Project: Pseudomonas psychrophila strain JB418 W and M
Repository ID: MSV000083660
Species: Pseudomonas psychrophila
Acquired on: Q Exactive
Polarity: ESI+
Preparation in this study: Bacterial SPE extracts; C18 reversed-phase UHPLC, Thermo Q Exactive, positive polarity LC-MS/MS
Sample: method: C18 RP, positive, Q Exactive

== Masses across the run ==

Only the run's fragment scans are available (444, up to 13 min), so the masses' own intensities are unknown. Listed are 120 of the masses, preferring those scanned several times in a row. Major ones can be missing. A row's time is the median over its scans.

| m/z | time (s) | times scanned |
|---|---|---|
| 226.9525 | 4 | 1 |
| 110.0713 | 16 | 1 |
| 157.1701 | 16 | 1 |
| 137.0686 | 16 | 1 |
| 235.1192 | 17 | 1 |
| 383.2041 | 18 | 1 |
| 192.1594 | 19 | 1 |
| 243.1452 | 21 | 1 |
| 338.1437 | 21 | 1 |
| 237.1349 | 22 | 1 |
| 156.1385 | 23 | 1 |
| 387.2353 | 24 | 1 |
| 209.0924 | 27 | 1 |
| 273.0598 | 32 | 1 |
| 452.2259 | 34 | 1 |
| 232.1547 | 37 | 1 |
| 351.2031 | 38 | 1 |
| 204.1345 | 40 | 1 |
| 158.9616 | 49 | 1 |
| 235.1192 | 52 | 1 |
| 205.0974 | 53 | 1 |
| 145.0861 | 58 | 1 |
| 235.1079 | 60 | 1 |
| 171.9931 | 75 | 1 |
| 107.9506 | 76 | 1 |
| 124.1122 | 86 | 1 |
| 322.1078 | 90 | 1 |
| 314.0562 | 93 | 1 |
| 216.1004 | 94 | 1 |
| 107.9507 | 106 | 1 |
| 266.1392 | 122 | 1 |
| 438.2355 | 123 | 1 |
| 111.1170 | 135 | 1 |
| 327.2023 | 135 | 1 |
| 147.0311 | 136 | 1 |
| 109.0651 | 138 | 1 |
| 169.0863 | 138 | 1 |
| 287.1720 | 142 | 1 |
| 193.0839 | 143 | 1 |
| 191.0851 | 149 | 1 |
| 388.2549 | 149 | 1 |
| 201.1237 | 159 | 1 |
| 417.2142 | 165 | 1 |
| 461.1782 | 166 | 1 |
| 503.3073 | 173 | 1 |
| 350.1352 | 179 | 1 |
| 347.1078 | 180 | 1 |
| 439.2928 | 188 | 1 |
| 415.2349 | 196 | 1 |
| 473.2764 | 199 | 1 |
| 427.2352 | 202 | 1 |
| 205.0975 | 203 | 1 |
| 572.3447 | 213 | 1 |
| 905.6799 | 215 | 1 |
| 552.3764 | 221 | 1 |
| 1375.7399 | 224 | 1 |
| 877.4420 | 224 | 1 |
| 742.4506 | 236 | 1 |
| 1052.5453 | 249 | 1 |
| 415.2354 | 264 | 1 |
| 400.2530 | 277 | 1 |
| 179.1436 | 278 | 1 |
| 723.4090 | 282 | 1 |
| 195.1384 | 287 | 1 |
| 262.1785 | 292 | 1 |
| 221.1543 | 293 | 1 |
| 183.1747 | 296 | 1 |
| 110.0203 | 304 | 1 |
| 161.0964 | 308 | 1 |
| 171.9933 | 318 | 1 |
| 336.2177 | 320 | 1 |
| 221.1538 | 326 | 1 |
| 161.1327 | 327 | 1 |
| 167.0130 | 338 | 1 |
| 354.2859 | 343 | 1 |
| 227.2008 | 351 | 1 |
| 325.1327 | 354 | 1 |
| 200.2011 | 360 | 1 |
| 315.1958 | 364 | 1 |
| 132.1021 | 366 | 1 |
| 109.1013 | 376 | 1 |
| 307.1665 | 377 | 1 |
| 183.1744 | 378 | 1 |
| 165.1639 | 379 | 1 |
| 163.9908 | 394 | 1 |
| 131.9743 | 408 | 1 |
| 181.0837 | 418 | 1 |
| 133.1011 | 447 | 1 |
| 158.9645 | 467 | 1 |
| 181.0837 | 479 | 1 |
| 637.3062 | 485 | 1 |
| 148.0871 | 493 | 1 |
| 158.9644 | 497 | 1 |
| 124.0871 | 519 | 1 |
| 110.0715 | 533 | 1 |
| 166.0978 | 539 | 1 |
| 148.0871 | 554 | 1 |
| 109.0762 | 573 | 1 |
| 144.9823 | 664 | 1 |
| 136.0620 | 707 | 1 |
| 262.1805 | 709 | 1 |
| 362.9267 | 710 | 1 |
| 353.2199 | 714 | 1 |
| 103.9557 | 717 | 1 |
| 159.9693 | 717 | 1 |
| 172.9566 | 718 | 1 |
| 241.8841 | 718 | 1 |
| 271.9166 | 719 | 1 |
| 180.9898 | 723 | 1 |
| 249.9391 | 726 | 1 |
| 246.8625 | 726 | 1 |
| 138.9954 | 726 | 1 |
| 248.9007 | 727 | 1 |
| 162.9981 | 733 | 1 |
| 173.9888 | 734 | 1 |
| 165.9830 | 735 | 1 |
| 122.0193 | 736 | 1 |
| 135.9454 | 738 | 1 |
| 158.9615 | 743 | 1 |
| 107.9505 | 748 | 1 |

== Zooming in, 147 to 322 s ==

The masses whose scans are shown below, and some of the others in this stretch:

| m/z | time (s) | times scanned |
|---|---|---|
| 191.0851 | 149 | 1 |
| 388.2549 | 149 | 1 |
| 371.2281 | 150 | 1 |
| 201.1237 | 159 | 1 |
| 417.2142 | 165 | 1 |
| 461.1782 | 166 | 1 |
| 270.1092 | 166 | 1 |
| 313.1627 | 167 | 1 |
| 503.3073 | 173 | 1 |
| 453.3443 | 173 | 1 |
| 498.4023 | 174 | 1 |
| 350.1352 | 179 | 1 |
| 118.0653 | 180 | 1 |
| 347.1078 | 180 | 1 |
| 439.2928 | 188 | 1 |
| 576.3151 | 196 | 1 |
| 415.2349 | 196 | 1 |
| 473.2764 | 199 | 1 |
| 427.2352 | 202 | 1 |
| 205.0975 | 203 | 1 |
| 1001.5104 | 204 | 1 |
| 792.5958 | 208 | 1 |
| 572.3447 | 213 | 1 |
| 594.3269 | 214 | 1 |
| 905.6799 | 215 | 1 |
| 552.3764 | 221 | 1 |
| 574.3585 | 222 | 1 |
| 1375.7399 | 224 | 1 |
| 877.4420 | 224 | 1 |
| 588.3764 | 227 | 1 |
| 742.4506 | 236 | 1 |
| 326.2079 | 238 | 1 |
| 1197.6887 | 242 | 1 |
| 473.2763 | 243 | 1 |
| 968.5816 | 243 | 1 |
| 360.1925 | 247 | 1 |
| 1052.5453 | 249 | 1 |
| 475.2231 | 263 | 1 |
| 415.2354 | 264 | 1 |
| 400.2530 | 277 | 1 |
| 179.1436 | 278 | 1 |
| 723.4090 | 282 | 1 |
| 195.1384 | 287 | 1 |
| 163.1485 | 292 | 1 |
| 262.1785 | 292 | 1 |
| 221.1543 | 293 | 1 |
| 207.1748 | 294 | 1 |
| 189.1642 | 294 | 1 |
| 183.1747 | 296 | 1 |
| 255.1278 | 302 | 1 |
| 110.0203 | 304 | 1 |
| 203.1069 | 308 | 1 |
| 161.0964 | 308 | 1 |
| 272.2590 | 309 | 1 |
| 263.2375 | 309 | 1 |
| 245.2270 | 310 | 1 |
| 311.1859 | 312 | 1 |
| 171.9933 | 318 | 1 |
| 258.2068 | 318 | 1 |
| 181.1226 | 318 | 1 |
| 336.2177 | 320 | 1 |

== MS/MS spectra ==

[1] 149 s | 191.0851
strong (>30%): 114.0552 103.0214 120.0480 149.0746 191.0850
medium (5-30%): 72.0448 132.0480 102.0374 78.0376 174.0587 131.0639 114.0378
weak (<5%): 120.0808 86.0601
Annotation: Ion C7H15N2O2S+, likely [M+H]+ of C7H14N2O2S; structure open. Confidence 0.90.
Candidates for C7H14N2O2S [M+H]+, with the chance of each:
  S-[2-(3-aminopropanoylamino)ethyl] ethanethioate, CC(=O)SCCNC(=O)CCN 38%
  CC(=O)NCCC(=O)SCCN (in silico) 4%
  something else 58%
Peak assignments:
  m/z 72.0448 C3H6NO+
  m/z 78.0376 C2H8NS+
  m/z 102.0374 C4H8NS+ (C3H7NO2 lost)
  m/z 103.0214 C4H7OS+ (C3H8N2O lost)
  m/z 114.0378 C5H8NS+ (C2H7NO2 lost)
  m/z 114.0552 C5H8NO2+ (C2H7NS lost)
  m/z 120.0480 C4H10NOS+ (C3H5NO lost)
  m/z 131.0639 C5H11N2S+ (C2H4O2 lost)
  m/z 132.0480 C5H10NOS+ (C2H5NO lost)
  m/z 149.0746 C5H13N2OS+ (C2H2O lost)
  m/z 174.0587 C7H12NO2S+ (NH3 lost)
  m/z 191.0850 C7H15N2O2S+ (precursor)

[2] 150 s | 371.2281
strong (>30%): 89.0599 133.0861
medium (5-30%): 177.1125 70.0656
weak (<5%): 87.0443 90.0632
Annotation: [M+H]+ of C16H34O9: Octaethylene glycol, OCCOCCOCCOCCOCCOCCOCCOCCO. Confidence 0.91. Likely class: Organooxygen compounds.
Candidates for C16H34O9 [M+H]+, with the chance of each:
  Octaethylene glycol, OCCOCCOCCOCCOCCOCCOCCOCCO 91%
  something else 9%
Peak assignments:
  m/z 89.0599 C4H9O2+ (*CCOCCO)
  m/z 133.0861 C6H13O3+ (*CCOCCOCCO)
  m/z 177.1125 C8H17O4+ (*CCOCCOCCOCCO)

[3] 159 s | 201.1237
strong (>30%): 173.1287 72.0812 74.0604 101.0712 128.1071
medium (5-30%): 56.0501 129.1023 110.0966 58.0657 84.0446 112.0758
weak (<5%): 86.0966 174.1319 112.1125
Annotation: Composition C9H17N2O3+; not identified further. Confidence 0.99.
Candidates for C9H16N2O3 [M+H]+, with the chance of each:
  3-[(1R)-1-hydroxyethyl]-6-propan-2-ylpiperazine-2,5-dione, CC(C)C1NC(=O)C(C(C)O)NC1=O 26%
  something else 74%
Peak assignments:
  m/z 56.0501 C3H6N+
  m/z 58.0657 C3H8N+
  m/z 72.0812 C4H10N+
  m/z 74.0604 C3H8NO+
  m/z 84.0446 C4H6NO+
  m/z 86.0966 C5H12N+
  m/z 101.0712 C4H9N2O+
  m/z 110.0966 C7H12N+ (C2H5NO3 lost)
  m/z 112.0758 C6H10NO+ (C3H7NO2 lost)
  m/z 128.1071 C7H14NO+ (C2H3NO2 lost)
  m/z 129.1023 C6H13N2O+ (C3H4O2 lost)
  m/z 173.1287 C8H17N2O2+ (CO lost)

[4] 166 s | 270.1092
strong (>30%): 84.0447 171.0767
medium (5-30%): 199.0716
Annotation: Composition C11H16N3O5+; not identified further. Confidence 0.98.
Peak assignments:
  m/z 84.0447 C4H6NO+
  m/z 171.0767 C7H11N2O3+ (C4H5NO2 lost)
  m/z 199.0716 C8H11N2O4+ (C3H5NO lost)

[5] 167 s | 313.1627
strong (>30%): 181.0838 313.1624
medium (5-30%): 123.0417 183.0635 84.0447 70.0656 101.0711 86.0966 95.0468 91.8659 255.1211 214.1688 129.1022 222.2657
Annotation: Fragments with one fitting formula: 129.1022 C6H13N2O+, 101.0711 C4H9N2O+, 86.0966 C5H12N+, 84.0447 C4H6NO+, 70.0656 C4H8N+. Formula candidates: C12H21N6O4+ 0.42.

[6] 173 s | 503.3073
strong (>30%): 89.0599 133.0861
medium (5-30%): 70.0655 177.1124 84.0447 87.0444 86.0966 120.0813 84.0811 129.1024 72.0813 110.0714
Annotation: Fragments with one fitting formula: 133.0861 C6H13O3+, 129.1024 C6H13N2O+, 120.0813 C8H10N+, 110.0714 C5H8N3+, 89.0599 C4H9O2+, 87.0444 C4H7O2+, 86.0966 C5H12N+, 84.0811 C5H10N+, 84.0447 C4H6NO+, 72.0813 C4H10N+, 70.0655 C4H8N+.

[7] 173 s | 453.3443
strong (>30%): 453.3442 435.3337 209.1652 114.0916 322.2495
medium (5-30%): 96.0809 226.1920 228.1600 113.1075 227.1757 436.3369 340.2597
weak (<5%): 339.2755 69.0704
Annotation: Composition C24H45N4O4+; not identified further. Confidence 0.99.
Peak assignments:
  m/z 69.0704 C5H9+
  m/z 96.0809 C6H10N+
  m/z 113.1075 C6H13N2+
  m/z 114.0916 C6H12NO+
  m/z 209.1652 C12H21N2O+
  m/z 226.1920 C12H24N3O+
  m/z 227.1757 C12H23N2O2+
  m/z 228.1600 C12H22NO3+
  m/z 322.2495 C18H32N3O2+
  m/z 339.2755 C18H35N4O2+
  m/z 340.2597 C18H34N3O3+
  m/z 435.3337 C24H43N4O3+ (H2O lost)
  m/z 453.3442 C24H45N4O4+ (precursor)

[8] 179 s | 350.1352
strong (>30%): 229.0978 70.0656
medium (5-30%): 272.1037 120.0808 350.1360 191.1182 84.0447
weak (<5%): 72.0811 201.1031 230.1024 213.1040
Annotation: Level 4: C16H19N3O6 | [M+H]+.
Peak assignments:
  m/z 70.0656 C4H8N+
  m/z 72.0811 C4H10N+
  m/z 84.0447 C4H6NO+
  m/z 120.0808 C8H10N+
  m/z 191.1182 C11H15N2O+
  m/z 201.1031 C12H13N2O+
  m/z 229.0978 C13H13N2O2+
  m/z 272.1037 C14H14N3O3+ (C2H6O3 lost)
  m/z 350.1360 C16H20N3O6+ (precursor)

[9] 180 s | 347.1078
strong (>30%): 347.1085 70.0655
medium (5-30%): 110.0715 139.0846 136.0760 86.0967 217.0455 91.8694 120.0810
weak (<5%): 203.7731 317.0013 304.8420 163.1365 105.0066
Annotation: Fragments with one fitting formula: 136.0760 C8H10NO+, 120.0810 C8H10N+, 110.0715 C5H8N3+, 86.0967 C5H12N+, 70.0655 C4H8N+. Formula candidates: C12H16N6NaO5+ 0.09.

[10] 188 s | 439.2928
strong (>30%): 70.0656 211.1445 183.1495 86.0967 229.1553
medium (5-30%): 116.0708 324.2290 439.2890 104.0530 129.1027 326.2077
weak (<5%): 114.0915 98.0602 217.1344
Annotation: Ion C22H39N4O5+, likely [M+H]+ of C22H38N4O5; structure open. Confidence 0.96.
Candidates for C22H38N4O5 [M+H]+, with the chance of each:
  CC(C)CC(N)C(=O)N1CCCC1C(=O)N1CCCC1C(=O)NC(CC(C)C)C(=O)O 4%
  CCC(C)C(NC(=O)C1CCCN1C(=O)C1CCCN1C(=O)C(N)CC(C)C)C(=O)O (in silico) 4%
  CCC(C)C(N)C(=O)N1CCCC1C(=O)N1CCCC1C(=O)NC(C(=O)O)C(C)CC (in silico) 3%
  CCC(C)C(N)C(=O)N1CCCC1C(=O)N1CCCC1C(=O)NC(CC(C)C)C(=O)O (in silico) 3%
  something else 86%
Peak assignments:
  m/z 70.0656 C4H8N+
  m/z 86.0967 C5H12N+
  m/z 98.0602 C5H8NO+
  m/z 114.0915 C6H12NO+
  m/z 116.0708 C5H10NO2+
  m/z 129.1027 C6H13N2O+
  m/z 183.1495 C10H19N2O+
  m/z 211.1445 C11H19N2O2+
  m/z 217.1344 C13H17N2O+
  m/z 229.1553 C11H21N2O3+
  m/z 324.2290 C17H30N3O3+
  m/z 326.2077 C16H28N3O4+
  m/z 439.2890 C22H39N4O5+ (precursor)

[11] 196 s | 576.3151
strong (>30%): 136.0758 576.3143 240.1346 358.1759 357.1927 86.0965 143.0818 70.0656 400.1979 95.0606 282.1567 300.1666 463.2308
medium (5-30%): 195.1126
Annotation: Ion C27H42N7O7+, likely [M+H]+ of C27H41N7O7; structure open. Confidence 0.91.
Peak assignments:
  m/z 70.0656 C4H8N+
  m/z 86.0965 C5H12N+
  m/z 95.0606 C5H7N2+
  m/z 136.0758 C8H10NO+
  m/z 143.0818 C6H11N2O2+
  m/z 195.1126 C10H15N2O2+
  m/z 240.1346 C11H18N3O3+
  m/z 282.1567 C12H20N5O3+
  m/z 300.1666 C12H22N5O4+
  m/z 358.1759 C19H24N3O4+
  m/z 400.1979 C20H26N5O4+
  m/z 463.2308 C21H31N6O6+
  m/z 576.3143 C27H42N7O7+ (precursor)

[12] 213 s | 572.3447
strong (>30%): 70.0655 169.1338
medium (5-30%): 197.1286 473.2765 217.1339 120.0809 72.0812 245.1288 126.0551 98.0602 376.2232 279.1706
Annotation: [M+H]+ of C30H45N5O6; a weak lead is CC(C)CC(NC(=O)C(Cc1ccccc1)NC(=O)C1CCCN1C(=O)C1CCCN1C(=O)C(N)C(C)C)C(=O)O or something close to it. Confidence 0.62.
Peak assignments:
  m/z 70.0655 C4H8N+
  m/z 72.0812 C4H10N+
  m/z 98.0602 C5H8NO+
  m/z 120.0809 C8H10N+
  m/z 126.0551 C6H8NO2+
  m/z 169.1338 C9H17N2O+
  m/z 197.1286 C10H17N2O2+
  m/z 217.1339 C13H17N2O+
  m/z 245.1288 C14H17N2O2+
  m/z 279.1706 C15H23N2O3+
  m/z 376.2232 C20H30N3O4+
  m/z 473.2765 C25H37N4O5+ (C5H9NO lost)

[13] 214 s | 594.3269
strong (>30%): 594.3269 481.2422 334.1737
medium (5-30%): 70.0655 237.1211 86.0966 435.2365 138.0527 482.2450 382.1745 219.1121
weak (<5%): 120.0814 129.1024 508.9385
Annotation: Appears at about the same time as scan 12, and the two masses fit one molecule, C30H45N5O6, as [M+H]+ there and [M+Na]+ here. That would make the ion C30H45N5NaO6+.
Candidates for C30H45N5O6 [M+Na]+, with the chance of each:
  CCC(C)C(NC(=O)C(Cc1ccccc1)NC(=O)C1CCCN1C(=O)C1CCCN1C(=O)C(N)C(C)C)C(=O)O (in silico) 9%
  CC(C)CC(NC(=O)C(Cc1ccccc1)NC(=O)C1CCCN1C(=O)C1CCCN1C(=O)C(N)C(C)C)C(=O)O 8%
  something else 83%
Peak assignments:
  m/z 70.0655 C4H8N+
  m/z 86.0966 C5H12N+
  m/z 120.0814 C8H10N+
  m/z 129.1024 C6H13N2O+
  m/z 138.0527 C5H9NNaO2+
  m/z 237.1211 C10H18N2NaO3+
  m/z 382.1745 C19H25N3NaO4+
  m/z 435.2365 C23H32N4NaO3+
  m/z 481.2422 C24H34N4NaO5+
  m/z 594.3269 C30H45N5NaO6+ (precursor)

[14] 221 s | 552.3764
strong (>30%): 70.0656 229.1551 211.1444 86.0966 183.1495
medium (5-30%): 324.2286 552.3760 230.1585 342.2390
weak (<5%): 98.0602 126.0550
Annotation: Ion C28H50N5O6+, likely [M+H]+ of C28H49N5O6; structure open. Confidence 0.99.
Candidates for C28H49N5O6 [M+H]+, with the chance of each:
  CC(C)CC(N)C(=O)N1CCCC1C(=O)NC(CC(C)C)C(=O)N1CCCC1C(=O)NC(CC(C)C)C(=O)O 22%
  CCC(C)C(N)C(=O)N1CCCC1C(=O)NC(C(=O)N1CCCC1C(=O)NC(C(=O)O)C(C)CC)C(C)CC (in silico) 14%
  something else 64%
Peak assignments:
  m/z 70.0656 C4H8N+
  m/z 86.0966 C5H12N+
  m/z 183.1495 C10H19N2O+
  m/z 211.1444 C11H19N2O2+
  m/z 229.1551 C11H21N2O3+
  m/z 324.2286 C17H30N3O3+
  m/z 342.2390 C17H32N3O4+
  m/z 552.3760 C28H50N5O6+ (precursor)

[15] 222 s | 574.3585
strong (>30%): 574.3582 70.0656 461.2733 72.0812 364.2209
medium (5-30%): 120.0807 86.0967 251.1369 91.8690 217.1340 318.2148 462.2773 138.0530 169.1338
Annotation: Comes out with scan 14, and the two masses fit one molecule, C28H49N5O6, as [M+H]+ there and [M+Na]+ here. So this ion is probably C28H49N5NaO6+.
Peak assignments:
  m/z 70.0656 C4H8N+
  m/z 72.0812 C4H10N+
  m/z 86.0967 C5H12N+
  m/z 120.0807 C8H10N+
  m/z 138.0530 C5H9NNaO2+
  m/z 169.1338 C9H17N2O+
  m/z 217.1340 C13H17N2O+
  m/z 251.1369 C11H20N2NaO3+
  m/z 461.2733 C22H38N4NaO5+
  m/z 574.3582 C28H49N5NaO6+ (precursor)

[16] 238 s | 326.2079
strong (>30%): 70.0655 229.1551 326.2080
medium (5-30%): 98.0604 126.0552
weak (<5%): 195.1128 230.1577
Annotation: Ion C16H28N3O4+, likely [M+H]+ of C16H27N3O4; structure open. Confidence 0.96.
Candidates for C16H27N3O4 [M+H]+, with the chance of each:
  Pro-Ile-Pro, CCC(C)C(NC(=O)C1CCCN1)C(=O)N1CCCC1C(=O)O 8%
  Ile-Pro-Pro, CCC(C)C(N)C(=O)N1CCCC1C(=O)N1CCCC1C(=O)O 8%
  Pro-Leu-Pro, CC(C)CC(NC(=O)C1CCCN1)C(=O)N1CCCC1C(=O)O 7%
  something else 77%
Peak assignments:
  m/z 70.0655 C4H8N+
  m/z 98.0604 C5H8NO+
  m/z 126.0552 C6H8NO2+
  m/z 229.1551 C11H21N2O3+ (C5H7NO lost)
  m/z 326.2080 C16H28N3O4+ (precursor)

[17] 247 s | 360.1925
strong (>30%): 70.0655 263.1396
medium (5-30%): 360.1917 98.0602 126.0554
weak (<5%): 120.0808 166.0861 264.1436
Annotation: Ion C19H26N3O4+, likely [M+H]+ of C19H25N3O4; structure open. Confidence 0.98.
Candidates for C19H25N3O4 [M+H]+, with the chance of each:
  Pro-Pro-Phe, O=C(O)C(Cc1ccccc1)NC(=O)C1CCCN1C(=O)C1CCCN1 51%
  Pro-Phe-Pro, O=C(NC(Cc1ccccc1)C(=O)N1CCCC1C(=O)O)C1CCCN1 4%
  something else 45%
Peak assignments:
  m/z 70.0655 C4H8N+
  m/z 98.0602 C5H8NO+
  m/z 120.0808 C8H10N+
  m/z 126.0554 C6H8NO2+
  m/z 263.1396 C14H19N2O3+ (C5H7NO lost)
  m/z 360.1917 C19H26N3O4+ (precursor)

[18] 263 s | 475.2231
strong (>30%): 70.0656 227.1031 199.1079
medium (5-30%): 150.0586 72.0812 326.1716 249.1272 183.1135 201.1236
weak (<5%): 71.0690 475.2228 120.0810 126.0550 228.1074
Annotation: Ion C20H35N4O7S+, likely [M+H]+ of C20H34N4O7S; structure open. Confidence 0.98. Likely class: Polypeptides.
Candidates for C20H34N4O7S [M+H]+, with the chance of each:
  CSCCC(NC(=O)C(NC(=O)C(CCC(=O)O)NC(=O)C1CCCN1)C(C)C)C(=O)O (in silico) 21%
  something else 79%
Peak assignments:
  m/z 70.0656 C4H8N+
  m/z 72.0812 C4H10N+
  m/z 150.0586 C5H12NO2S+
  m/z 183.1135 C9H15N2O2+
  m/z 199.1079 C9H15N2O3+
  m/z 201.1236 C9H17N2O3+
  m/z 227.1031 C10H15N2O4+
  m/z 326.1716 C15H24N3O5+
  m/z 475.2228 C20H35N4O7S+ (precursor)

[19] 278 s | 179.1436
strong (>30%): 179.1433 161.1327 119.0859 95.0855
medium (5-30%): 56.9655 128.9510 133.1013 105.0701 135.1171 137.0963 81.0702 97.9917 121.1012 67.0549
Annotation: Composition C12H19O+; not identified further. Confidence 1.00.
Peak assignments:
  m/z 67.0549 C5H7+
  m/z 81.0702 C6H9+ (C6H10O lost)
  m/z 95.0855 C7H11+ (C5H8O lost)
  m/z 105.0701 C8H9+ (C4H10O lost)
  m/z 119.0859 C9H11+ (C3H8O lost)
  m/z 121.1012 C9H13+ (C3H6O lost)
  m/z 133.1013 C10H13+ (C2H6O lost)
  m/z 135.1171 C10H15+ (C2H4O lost)
  m/z 137.0963 C9H13O+ (C3H6 lost)
  m/z 161.1327 C12H17+ (H2O lost)
  m/z 179.1433 C12H19O+ (precursor)

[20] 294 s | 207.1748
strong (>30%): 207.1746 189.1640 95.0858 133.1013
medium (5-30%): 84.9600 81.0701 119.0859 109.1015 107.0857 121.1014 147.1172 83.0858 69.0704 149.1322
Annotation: Composition C14H23O+; not identified further. Confidence 1.00.
Peak assignments:
  m/z 69.0704 C5H9+
  m/z 81.0701 C6H9+
  m/z 83.0858 C6H11+
  m/z 95.0858 C7H11+
  m/z 107.0857 C8H11+
  m/z 109.1015 C8H13+ (C6H10O lost)
  m/z 119.0859 C9H11+ (C5H12O lost)
  m/z 121.1014 C9H13+ (C5H10O lost)
  m/z 133.1013 C10H13+ (C4H10O lost)
  m/z 147.1172 C11H15+ (C3H8O lost)
  m/z 149.1322 C11H17+ (C3H6O lost)
  m/z 189.1640 C14H21+ (H2O lost)
  m/z 207.1746 C14H23O+ (precursor)

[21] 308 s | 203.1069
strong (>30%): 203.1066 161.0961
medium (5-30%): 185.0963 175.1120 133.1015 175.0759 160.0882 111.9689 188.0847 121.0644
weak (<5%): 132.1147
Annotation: Composition C13H15O2+; not identified further. Confidence 0.97.
Peak assignments:
  m/z 121.0644 C8H9O+ (C5H6O lost)
  m/z 133.1015 C10H13+ (C3H2O2 lost)
  m/z 160.0882 C11H12O+•
  m/z 161.0961 C11H13O+ (C2H2O lost)
  m/z 175.0759 C11H11O2+ (C2H4 lost)
  m/z 175.1120 C12H15O+ (CO lost)
  m/z 185.0963 C13H13O+ (H2O lost)
  m/z 203.1066 C13H15O2+ (precursor)

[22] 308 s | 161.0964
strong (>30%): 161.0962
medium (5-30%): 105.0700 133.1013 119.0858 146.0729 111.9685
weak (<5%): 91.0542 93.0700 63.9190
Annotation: Composition C11H13O+; not identified further. Confidence 1.00.
Peak assignments:
  m/z 91.0542 C7H7+ (C4H6O lost)
  m/z 93.0700 C7H9+ (C4H4O lost)
  m/z 105.0700 C8H9+ (C3H4O lost)
  m/z 119.0858 C9H11+ (C2H2O lost)
  m/z 133.1013 C10H13+ (CO lost)
  m/z 146.0729 C10H10O+•
  m/z 161.0962 C11H13O+ (precursor)

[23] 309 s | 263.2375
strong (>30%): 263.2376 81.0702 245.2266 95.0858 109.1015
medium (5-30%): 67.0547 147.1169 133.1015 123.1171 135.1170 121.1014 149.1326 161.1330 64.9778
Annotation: Composition C18H31O+; not identified further. Confidence 1.00.
Peak assignments:
  m/z 67.0547 C5H7+
  m/z 81.0702 C6H9+
  m/z 95.0858 C7H11+
  m/z 109.1015 C8H13+
  m/z 121.1014 C9H13+
  m/z 123.1171 C9H15+
  m/z 133.1015 C10H13+
  m/z 135.1170 C10H15+
  m/z 147.1169 C11H15+
  m/z 149.1326 C11H17+
  m/z 161.1330 C12H17+
  m/z 245.2266 C18H29+ (H2O lost)
  m/z 263.2376 C18H31O+ (precursor)

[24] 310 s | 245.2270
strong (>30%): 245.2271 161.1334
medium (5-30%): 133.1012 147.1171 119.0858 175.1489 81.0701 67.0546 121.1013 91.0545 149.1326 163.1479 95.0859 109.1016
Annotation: Fragments with one fitting formula: 163.1479 C12H19+, 149.1326 C11H17+, 147.1171 C11H15+, 133.1012 C10H13+, 121.1013 C9H13+, 119.0858 C9H11+, 109.1016 C8H13+, 95.0859 C7H11+, 91.0545 C7H7+, 81.0701 C6H9+, 67.0546 C5H7+.

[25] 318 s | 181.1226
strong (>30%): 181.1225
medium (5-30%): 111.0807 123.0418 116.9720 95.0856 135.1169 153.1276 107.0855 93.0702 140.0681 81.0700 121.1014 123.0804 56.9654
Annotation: Composition C11H17O2+; not identified further. Confidence 0.99.
Peak assignments:
  m/z 81.0700 C6H9+
  m/z 93.0702 C7H9+ (C4H8O2 lost)
  m/z 95.0856 C7H11+ (C4H6O2 lost)
  m/z 107.0855 C8H11+ (C3H6O2 lost)
  m/z 111.0807 C7H11O+ (C4H6O lost)
  m/z 121.1014 C9H13+ (C2H4O2 lost)
  m/z 123.0804 C8H11O+ (C3H6O lost)
  m/z 135.1169 C10H15+ (CH2O2 lost)
  m/z 153.1276 C10H17O+ (CO lost)
  m/z 181.1225 C11H17O2+ (precursor)

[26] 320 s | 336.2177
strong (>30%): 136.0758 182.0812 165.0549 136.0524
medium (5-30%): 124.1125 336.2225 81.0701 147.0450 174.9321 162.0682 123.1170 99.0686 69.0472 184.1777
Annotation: Formula C19H29NO4, ion [M+H]+. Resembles C10:0 N-Acyl Tyrosine (CCCCCCCCCC(=O)NC(Cc1ccc(O)cc1)C(=O)O) but not peak for peak; possibly an isomer.
Peak assignments:
  m/z 81.0701 C6H9+
  m/z 136.0758 C8H10NO+
  m/z 147.0450 C9H7O2+
  m/z 165.0549 C9H9O3+
  m/z 182.0812 C9H12NO3+

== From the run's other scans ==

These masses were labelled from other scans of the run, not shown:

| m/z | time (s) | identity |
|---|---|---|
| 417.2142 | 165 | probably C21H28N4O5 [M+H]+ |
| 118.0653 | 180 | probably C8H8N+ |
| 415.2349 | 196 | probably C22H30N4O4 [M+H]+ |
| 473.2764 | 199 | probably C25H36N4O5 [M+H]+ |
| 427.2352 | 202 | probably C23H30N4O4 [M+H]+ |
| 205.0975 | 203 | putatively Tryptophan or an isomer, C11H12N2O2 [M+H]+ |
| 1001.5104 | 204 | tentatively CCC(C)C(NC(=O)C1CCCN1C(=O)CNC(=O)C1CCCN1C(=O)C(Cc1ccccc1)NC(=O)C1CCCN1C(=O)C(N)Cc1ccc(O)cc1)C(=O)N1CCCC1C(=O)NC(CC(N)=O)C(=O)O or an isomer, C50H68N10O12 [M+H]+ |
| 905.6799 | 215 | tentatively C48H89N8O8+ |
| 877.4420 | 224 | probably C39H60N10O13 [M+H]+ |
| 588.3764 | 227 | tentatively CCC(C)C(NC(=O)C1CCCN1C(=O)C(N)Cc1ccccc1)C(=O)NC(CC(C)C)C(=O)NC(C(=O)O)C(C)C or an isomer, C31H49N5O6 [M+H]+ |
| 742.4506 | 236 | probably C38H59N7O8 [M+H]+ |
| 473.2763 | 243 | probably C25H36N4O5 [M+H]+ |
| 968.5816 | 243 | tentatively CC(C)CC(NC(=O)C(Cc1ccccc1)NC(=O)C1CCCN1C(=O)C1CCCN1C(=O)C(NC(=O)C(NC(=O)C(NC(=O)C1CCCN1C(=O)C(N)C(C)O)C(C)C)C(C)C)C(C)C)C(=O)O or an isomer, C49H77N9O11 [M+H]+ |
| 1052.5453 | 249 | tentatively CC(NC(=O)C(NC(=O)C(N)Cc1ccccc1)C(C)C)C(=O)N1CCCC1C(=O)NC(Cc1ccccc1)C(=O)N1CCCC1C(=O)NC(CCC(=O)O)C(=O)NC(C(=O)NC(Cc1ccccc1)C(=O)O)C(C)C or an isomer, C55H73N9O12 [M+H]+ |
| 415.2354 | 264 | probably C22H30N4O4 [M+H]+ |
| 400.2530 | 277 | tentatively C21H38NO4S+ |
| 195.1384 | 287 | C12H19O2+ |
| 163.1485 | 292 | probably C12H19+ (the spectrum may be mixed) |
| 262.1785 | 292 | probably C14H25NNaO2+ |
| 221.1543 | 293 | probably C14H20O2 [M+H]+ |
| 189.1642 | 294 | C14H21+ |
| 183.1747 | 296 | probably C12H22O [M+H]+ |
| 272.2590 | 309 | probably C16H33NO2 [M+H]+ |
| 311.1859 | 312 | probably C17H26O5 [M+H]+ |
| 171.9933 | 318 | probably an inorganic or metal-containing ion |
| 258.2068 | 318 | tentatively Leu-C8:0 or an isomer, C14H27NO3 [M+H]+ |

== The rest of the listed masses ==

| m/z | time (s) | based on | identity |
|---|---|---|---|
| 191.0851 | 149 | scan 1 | probably C7H14N2O2S [M+H]+ |
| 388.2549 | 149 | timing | probably [M+NH4]+ of the molecule that gives 371.2281 (Octaethylene glycol), usually a lab contaminant |
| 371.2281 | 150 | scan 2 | Octaethylene glycol, C16H34O9 [M+H]+, usually a lab contaminant |
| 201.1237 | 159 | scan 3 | C9H17N2O3+ |
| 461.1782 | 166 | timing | probably [M+2Na-H]+ of the molecule that gives 417.2142 (C21H28N4O5) |
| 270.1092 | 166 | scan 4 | C11H16N3O5+ |
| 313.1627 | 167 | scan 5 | no label |
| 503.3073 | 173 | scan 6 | no label |
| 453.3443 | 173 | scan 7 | C24H45N4O4+ |
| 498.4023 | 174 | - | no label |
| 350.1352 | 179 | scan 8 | probably C16H19N3O6 [M+H]+ |
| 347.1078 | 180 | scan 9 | no label |
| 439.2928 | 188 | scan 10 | probably C22H38N4O5 [M+H]+ |
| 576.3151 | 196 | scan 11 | probably C27H41N7O7 [M+H]+ |
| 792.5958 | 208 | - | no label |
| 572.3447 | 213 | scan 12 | tentatively CC(C)CC(NC(=O)C(Cc1ccccc1)NC(=O)C1CCCN1C(=O)C1CCCN1C(=O)C(N)C(C)C)C(=O)O or an isomer, C30H45N5O6 [M+H]+ |
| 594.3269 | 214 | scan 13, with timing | probably [M+Na]+ of the molecule that gives 572.3447 (C30H45N5O6) |
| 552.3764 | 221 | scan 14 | probably C28H49N5O6 [M+H]+ |
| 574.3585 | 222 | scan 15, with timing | probably [M+Na]+ of the molecule that gives 552.3764 (C28H49N5O6) |
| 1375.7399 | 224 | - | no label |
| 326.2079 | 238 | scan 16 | probably C16H27N3O4 [M+H]+ |
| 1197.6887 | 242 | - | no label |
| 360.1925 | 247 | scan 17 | probably C19H25N3O4 [M+H]+ |
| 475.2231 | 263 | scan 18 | probably C20H34N4O7S [M+H]+ |
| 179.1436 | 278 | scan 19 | C12H19O+ |
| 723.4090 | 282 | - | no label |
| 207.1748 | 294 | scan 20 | C14H23O+ |
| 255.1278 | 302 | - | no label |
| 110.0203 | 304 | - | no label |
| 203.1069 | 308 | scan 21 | C13H15O2+ |
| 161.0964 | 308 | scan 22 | C11H13O+ |
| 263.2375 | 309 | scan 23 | C18H31O+ |
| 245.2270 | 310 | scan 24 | no label |
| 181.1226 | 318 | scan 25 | C11H17O2+ |
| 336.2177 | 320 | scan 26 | tentatively C10:0 N-Acyl Tyrosine or an isomer, C19H29NO4 [M+H]+ |

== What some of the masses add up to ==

- At 150 s, 2 masses probably come from one molecule, Octaethylene glycol (C16H34O9), usually a lab contaminant: 371.2281 [M+H]+ and 388.2549 [M+NH4]+.
- At 165 s, 2 masses probably come from one molecule, C21H28N4O5: 417.2142 [M+H]+ and 461.1782 [M+2Na-H]+.
- At 213 s, 2 masses probably come from one molecule, tentatively CC(C)CC(NC(=O)C(Cc1ccccc1)NC(=O)C1CCCN1C(=O)C1CCCN1C(=O)C(N)C(C)C)C(=O)O or an isomer (C30H45N5O6): 572.3447 [M+H]+ and 594.3269 [M+Na]+.
- At 221 s, 2 masses probably come from one molecule, C28H49N5O6: 552.3764 [M+H]+ and 574.3585 [M+Na]+.